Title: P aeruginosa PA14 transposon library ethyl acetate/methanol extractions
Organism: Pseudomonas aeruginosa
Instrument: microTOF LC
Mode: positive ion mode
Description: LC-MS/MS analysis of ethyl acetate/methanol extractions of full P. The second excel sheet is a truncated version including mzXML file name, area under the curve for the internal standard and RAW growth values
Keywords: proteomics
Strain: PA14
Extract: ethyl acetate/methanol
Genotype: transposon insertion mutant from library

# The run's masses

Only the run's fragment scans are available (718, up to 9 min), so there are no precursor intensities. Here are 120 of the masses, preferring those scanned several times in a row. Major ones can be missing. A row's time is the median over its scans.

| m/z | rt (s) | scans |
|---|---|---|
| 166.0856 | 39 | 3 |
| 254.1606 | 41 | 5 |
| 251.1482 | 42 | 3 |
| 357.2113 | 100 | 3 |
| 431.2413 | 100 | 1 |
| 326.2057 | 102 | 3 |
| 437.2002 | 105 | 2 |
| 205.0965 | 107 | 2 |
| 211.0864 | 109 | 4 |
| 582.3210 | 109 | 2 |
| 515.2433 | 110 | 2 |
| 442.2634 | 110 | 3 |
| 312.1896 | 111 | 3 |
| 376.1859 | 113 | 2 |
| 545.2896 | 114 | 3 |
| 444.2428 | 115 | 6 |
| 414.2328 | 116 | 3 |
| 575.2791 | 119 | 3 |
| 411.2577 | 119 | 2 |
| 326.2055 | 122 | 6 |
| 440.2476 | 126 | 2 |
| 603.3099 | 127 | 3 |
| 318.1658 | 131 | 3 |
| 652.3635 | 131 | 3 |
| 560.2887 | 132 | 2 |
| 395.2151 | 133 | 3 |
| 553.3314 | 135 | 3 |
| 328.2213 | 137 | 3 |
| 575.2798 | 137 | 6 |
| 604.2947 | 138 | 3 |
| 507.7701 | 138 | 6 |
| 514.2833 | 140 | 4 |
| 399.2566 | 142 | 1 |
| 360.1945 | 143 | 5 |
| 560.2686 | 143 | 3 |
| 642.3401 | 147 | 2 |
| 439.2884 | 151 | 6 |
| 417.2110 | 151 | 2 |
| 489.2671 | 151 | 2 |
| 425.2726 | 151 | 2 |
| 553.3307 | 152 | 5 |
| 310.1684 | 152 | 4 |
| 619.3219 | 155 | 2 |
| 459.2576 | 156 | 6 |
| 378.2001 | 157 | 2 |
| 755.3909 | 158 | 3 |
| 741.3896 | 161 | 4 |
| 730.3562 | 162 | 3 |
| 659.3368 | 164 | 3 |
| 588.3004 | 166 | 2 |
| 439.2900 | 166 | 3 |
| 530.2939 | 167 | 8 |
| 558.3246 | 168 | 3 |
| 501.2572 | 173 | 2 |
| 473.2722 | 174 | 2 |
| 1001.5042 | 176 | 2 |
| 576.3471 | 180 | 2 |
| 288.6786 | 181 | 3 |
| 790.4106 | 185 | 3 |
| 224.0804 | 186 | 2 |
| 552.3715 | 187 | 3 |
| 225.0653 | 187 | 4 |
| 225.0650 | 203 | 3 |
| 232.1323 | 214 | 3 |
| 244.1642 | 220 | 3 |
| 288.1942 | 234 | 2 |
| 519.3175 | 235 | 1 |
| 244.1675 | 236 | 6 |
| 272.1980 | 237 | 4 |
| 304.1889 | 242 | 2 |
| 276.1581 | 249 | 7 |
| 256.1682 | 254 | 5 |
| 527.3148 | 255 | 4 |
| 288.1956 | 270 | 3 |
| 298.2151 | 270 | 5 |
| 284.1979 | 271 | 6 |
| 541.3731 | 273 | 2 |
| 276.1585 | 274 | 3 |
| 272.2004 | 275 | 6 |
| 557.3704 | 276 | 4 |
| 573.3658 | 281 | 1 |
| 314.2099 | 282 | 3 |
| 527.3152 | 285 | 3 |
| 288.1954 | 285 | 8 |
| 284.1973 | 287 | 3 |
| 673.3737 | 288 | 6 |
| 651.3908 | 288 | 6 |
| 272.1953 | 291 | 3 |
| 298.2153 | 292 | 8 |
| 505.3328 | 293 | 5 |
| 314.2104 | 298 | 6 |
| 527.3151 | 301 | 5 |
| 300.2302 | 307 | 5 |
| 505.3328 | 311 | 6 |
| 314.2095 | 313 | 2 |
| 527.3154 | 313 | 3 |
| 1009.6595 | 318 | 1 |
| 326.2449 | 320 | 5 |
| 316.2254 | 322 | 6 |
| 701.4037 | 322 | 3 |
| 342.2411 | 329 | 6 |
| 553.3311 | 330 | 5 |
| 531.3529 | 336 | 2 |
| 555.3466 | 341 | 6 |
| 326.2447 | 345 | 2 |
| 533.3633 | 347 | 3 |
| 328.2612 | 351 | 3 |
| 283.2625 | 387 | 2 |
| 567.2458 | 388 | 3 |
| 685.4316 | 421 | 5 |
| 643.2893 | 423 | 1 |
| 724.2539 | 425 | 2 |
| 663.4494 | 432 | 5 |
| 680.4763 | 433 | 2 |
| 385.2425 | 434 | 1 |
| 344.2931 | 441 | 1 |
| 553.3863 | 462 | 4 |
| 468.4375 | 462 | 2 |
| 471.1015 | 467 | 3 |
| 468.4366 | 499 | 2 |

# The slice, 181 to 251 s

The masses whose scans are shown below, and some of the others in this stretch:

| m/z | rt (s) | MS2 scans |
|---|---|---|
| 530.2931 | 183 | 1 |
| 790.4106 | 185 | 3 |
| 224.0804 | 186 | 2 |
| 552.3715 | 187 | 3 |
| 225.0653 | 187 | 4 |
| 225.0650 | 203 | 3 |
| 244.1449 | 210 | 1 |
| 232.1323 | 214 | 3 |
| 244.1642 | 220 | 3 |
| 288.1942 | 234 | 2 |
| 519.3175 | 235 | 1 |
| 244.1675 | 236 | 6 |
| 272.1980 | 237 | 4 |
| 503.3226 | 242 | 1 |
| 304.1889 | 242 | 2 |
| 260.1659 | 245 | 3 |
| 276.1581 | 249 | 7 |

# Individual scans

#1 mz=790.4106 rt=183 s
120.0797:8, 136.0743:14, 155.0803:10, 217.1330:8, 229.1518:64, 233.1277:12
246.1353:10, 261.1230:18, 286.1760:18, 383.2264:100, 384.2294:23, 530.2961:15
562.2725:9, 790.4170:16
Tentatively CCC(C)C(NC(=O)C1CCCN1C(=O)CNC(=O)C1CCCN1C(=O)C(Cc1ccccc1)NC(=O)C1CCCN1C(=O)C(N)Cc1ccc(O)cc1)C(=O)O or a related isomer (C41H55N7O9, [M+H]+). Confidence 0.68.
Peak formulas, by exact mass: 120.0797 = C8H10N+; 217.1330 = C13H17N2O+; 233.1277 = C13H17N2O2+; 261.1230 = C14H17N2O3+; 790.4170 = precursor

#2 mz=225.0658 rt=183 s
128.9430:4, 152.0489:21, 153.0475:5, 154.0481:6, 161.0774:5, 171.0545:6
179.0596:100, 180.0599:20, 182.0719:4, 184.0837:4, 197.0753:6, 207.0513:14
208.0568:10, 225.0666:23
Likely phenazine-1-carboxylic acid, O=C(O)c1cccc2nc3ccccc3nc12 (C13H8N2O2, [M+H]+). A better scan would help confirm this. Confidence 0.88.
Peak formulas, by exact mass: 152.0489 = C11H6N+; 171.0545 = C10H7N2O+; 179.0596 = C12H7N2+; 225.0666 = precursor
Possible structures for C13H8N2O2 [M+H]+ (probability): phenazine-1-carboxylic acid, O=C(O)c1cccc2nc3ccccc3nc12, p=0.88; other, p=0.12

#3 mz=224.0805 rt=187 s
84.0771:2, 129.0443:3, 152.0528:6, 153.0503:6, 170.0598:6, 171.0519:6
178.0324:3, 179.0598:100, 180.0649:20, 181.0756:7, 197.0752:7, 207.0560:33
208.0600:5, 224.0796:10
Likely phenazine-1-carboxamide, NC(=O)c1cccc2nc3ccccc3nc12 (C13H9N3O, [M+H]+). A better scan would help confirm this. Confidence 0.81.
Peak formulas, by exact mass: 170.0598 = C11H8NO+; 179.0598 = C12H7N2+; 181.0756 = C12H9N2+; 207.0560 = C13H7N2O+; 224.0796 = precursor
Possible structures for C13H9N3O [M+H]+ (probability): phenazine-1-carboxamide, NC(=O)c1cccc2nc3ccccc3nc12, p=0.81; other, p=0.19

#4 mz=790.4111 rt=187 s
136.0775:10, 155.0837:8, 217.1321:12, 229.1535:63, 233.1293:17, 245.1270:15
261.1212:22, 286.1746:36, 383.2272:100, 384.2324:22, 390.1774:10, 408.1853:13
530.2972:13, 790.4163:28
[M+H]+ of C41H55N7O9; probably CCC(C)C(NC(=O)C1CCCN1C(=O)CNC(=O)C1CCCN1C(=O)C(Cc1ccccc1)NC(=O)C1CCCN1C(=O)C(N)Cc1ccc(O)cc1)C(=O)O or a near isomer. Confidence 0.71.
Peak formulas, by exact mass: 136.0775 = C8H10NO+; 155.0837 = C12H11+; 229.1535 = C11H21N2O3+; 233.1293 = C13H17N2O2+; 790.4163 = precursor

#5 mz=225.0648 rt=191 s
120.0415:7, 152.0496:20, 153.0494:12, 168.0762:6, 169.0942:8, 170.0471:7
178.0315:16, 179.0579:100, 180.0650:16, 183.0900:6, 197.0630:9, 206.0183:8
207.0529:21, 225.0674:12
Tentative composition C13H9N2O2+. A better scan would help confirm this.

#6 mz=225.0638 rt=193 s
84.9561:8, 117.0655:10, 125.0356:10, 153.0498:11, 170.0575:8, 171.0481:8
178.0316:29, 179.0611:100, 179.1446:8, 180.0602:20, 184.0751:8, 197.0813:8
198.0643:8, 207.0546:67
Likely phenazine-1-carboxylic acid, O=C(O)c1cccc2nc3ccccc3nc12 (C13H8N2O2, [M+H]+). Confidence 0.80.
Peak formulas, by exact mass: 125.0356 = C5H5N2O2+; 179.0611 = C12H7N2+; 207.0546 = C13H7N2O+
Possible structures for C13H8N2O2 [M+H]+ (probability): phenazine-1-carboxylic acid, O=C(O)c1cccc2nc3ccccc3nc12, p=0.80; other, p=0.20

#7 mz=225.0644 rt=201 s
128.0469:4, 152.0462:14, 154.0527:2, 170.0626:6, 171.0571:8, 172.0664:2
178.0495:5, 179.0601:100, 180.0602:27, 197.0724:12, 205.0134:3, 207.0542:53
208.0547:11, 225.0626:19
Likely phenazine-1-carboxylic acid, O=C(O)c1cccc2nc3ccccc3nc12 (C13H8N2O2, [M+H]+). A better scan would help confirm this. Confidence 0.88.
Peak formulas, by exact mass: 171.0571 = C10H7N2O+; 179.0601 = C12H7N2+; 197.0724 = C12H9N2O+; 207.0542 = C13H7N2O+
Possible structures for C13H8N2O2 [M+H]+ (probability): phenazine-1-carboxylic acid, O=C(O)c1cccc2nc3ccccc3nc12, p=0.88; other, p=0.12

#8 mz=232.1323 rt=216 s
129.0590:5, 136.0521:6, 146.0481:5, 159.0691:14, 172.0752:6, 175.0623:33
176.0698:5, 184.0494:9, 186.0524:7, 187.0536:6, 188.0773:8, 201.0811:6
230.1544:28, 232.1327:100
Tentative composition C14H18NO2+. Confidence 0.65.
Peak formulas, by exact mass: 172.0752 = C11H10NO+; 176.0698 = C10H10NO2+; 232.1327 = precursor
Possible structures for C14H17NO2 [M+H]+ (probability): 1-hydroxy-2-pentylquinolin-4-one, CCCCCc1cc(=O)c2ccccc2n1O, p=0.13; other, p=0.87

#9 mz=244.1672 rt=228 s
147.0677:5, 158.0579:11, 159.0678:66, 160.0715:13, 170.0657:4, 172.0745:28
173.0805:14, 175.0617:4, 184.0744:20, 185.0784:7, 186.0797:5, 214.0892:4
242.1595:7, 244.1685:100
Likely HHQ, CCCCCCCc1cc(=O)c2ccccc2[nH]1 (C16H21NO, [M+H]+). Confidence 0.85.
Peak formulas, by exact mass: 172.0745 = C11H10NO+ from *CCc1cc(=O)c2ccccc2[nH]1; 244.1685 = precursor
Possible structures for C16H21NO [M+H]+ (probability): HHQ, CCCCCCCc1cc(=O)c2ccccc2[nH]1, p=0.85; other, p=0.15

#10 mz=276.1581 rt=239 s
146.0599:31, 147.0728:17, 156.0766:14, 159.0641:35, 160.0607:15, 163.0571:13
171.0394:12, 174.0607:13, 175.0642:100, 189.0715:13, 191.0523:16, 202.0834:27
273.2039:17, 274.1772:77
Tentative composition C16H22NO3+. A better scan would help confirm this. Some main peaks are unassigned, so the spectrum may be mixed.

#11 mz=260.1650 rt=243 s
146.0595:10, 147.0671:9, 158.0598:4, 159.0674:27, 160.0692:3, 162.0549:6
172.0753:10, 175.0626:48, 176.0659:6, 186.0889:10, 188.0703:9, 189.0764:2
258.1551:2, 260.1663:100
Likely calcium adduct ion: CaC15H26N+. Confidence 0.70.

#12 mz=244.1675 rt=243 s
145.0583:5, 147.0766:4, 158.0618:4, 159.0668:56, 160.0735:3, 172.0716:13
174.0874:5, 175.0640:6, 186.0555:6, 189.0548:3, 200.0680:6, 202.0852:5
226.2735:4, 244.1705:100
Ion C16H22NO+, likely [M+H]+ of C16H21NO; structure open. Confidence 0.79.
Peak formulas, by exact mass: 158.0618 = C10H8NO+
Possible structures for C16H21NO [M+H]+ (probability): HHQ, CCCCCCCc1cc(=O)c2ccccc2[nH]1, p=0.23; 2-(5-methylhexyl)-1H-quinolin-4-one, CC(C)CCCCc1cc(=O)c2ccccc2[nH]1, p=0.06; other, p=0.71

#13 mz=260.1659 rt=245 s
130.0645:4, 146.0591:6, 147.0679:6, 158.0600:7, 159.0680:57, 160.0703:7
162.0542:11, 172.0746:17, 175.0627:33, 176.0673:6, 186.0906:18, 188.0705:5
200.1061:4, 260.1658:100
Likely calcium adduct ion: CaC15H26N+. Confidence 0.70.

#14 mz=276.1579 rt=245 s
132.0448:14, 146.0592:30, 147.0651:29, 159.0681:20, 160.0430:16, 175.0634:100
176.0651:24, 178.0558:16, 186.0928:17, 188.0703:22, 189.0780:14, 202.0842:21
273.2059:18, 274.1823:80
Ion C16H22NO3+, likely [M+H]+ of C16H21NO3; structure open. Confidence 0.83.
Peak formulas, by exact mass: 132.0448 = C8H6NO+; 146.0592 = C9H8NO+; 186.0928 = C12H12NO+; 188.0703 = C11H10NO2+; 202.0842 = C12H12NO2+
Possible structures (probability): 2-heptyl-1,3-dihydroxyquinolin-4-one, CCCCCCCc1c(O)c(=O)c2ccccc2n1O as [M+H]+, p=0.14; 1-hydroxy-2-(7-hydroxyheptyl)quinolin-1-ium-4-ol, OCCCCCCCc1cc(O)c2ccccc2[n+]1O as [M+H]+, p=0.11; 3-hydroxy-2-(7-hydroxyheptyl)-1H-quinolin-4-one, OCCCCCCCc1nc2ccccc2c(O)c1O as [M+H]+ (in silico), p=0.11; other, p=0.64

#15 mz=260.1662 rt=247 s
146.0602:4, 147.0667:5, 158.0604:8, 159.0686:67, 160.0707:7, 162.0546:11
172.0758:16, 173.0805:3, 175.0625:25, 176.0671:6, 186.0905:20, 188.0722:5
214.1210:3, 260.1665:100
Likely calcium adduct ion: CaC15H26N+. Confidence 0.70.

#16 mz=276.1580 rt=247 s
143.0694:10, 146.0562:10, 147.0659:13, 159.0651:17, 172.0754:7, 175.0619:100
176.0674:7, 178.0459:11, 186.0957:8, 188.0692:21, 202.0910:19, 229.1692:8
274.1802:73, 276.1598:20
Composition C16H22NO3+; not identified further. A better scan would help confirm this.

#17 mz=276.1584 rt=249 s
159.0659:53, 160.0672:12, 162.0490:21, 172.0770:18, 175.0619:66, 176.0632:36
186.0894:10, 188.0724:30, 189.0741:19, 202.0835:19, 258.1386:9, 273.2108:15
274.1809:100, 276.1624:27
Composition C16H22NO3+; not identified further. Some main peaks are unassigned, so the spectrum may be mixed.

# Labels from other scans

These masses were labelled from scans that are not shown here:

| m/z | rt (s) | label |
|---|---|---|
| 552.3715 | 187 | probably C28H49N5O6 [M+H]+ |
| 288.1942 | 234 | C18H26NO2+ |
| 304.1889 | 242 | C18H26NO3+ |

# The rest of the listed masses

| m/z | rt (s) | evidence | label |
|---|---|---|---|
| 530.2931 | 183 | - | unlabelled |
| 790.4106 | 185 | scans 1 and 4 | likely CCC(C)C(NC(=O)C1CCCN1C(=O)CNC(=O)C1CCCN1C(=O)C(Cc1ccccc1)NC(=O)C1CCCN1C(=O)C(N)Cc1ccc(O)cc1)C(=O)O or an isomer, C41H55N7O9 [M+H]+ |
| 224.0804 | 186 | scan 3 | likely phenazine-1-carboxamide, C13H9N3O [M+H]+ |
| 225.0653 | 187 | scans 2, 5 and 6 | likely phenazine-1-carboxylic acid, C13H8N2O2 [M+H]+ |
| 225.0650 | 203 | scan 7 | likely phenazine-1-carboxylic acid, C13H8N2O2 [M+H]+ |
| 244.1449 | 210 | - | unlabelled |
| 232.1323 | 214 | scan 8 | tentatively C14H18NO2+ |
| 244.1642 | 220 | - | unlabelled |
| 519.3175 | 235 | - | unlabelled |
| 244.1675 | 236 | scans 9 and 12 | likely HHQ, C16H21NO [M+H]+ |
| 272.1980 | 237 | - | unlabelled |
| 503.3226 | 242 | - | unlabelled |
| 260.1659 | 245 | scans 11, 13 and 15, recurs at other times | probably a calcium adduct ion (perhaps background, or a peak's tail) |
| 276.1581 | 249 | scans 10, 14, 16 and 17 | probably C16H21NO3 [M+H]+ |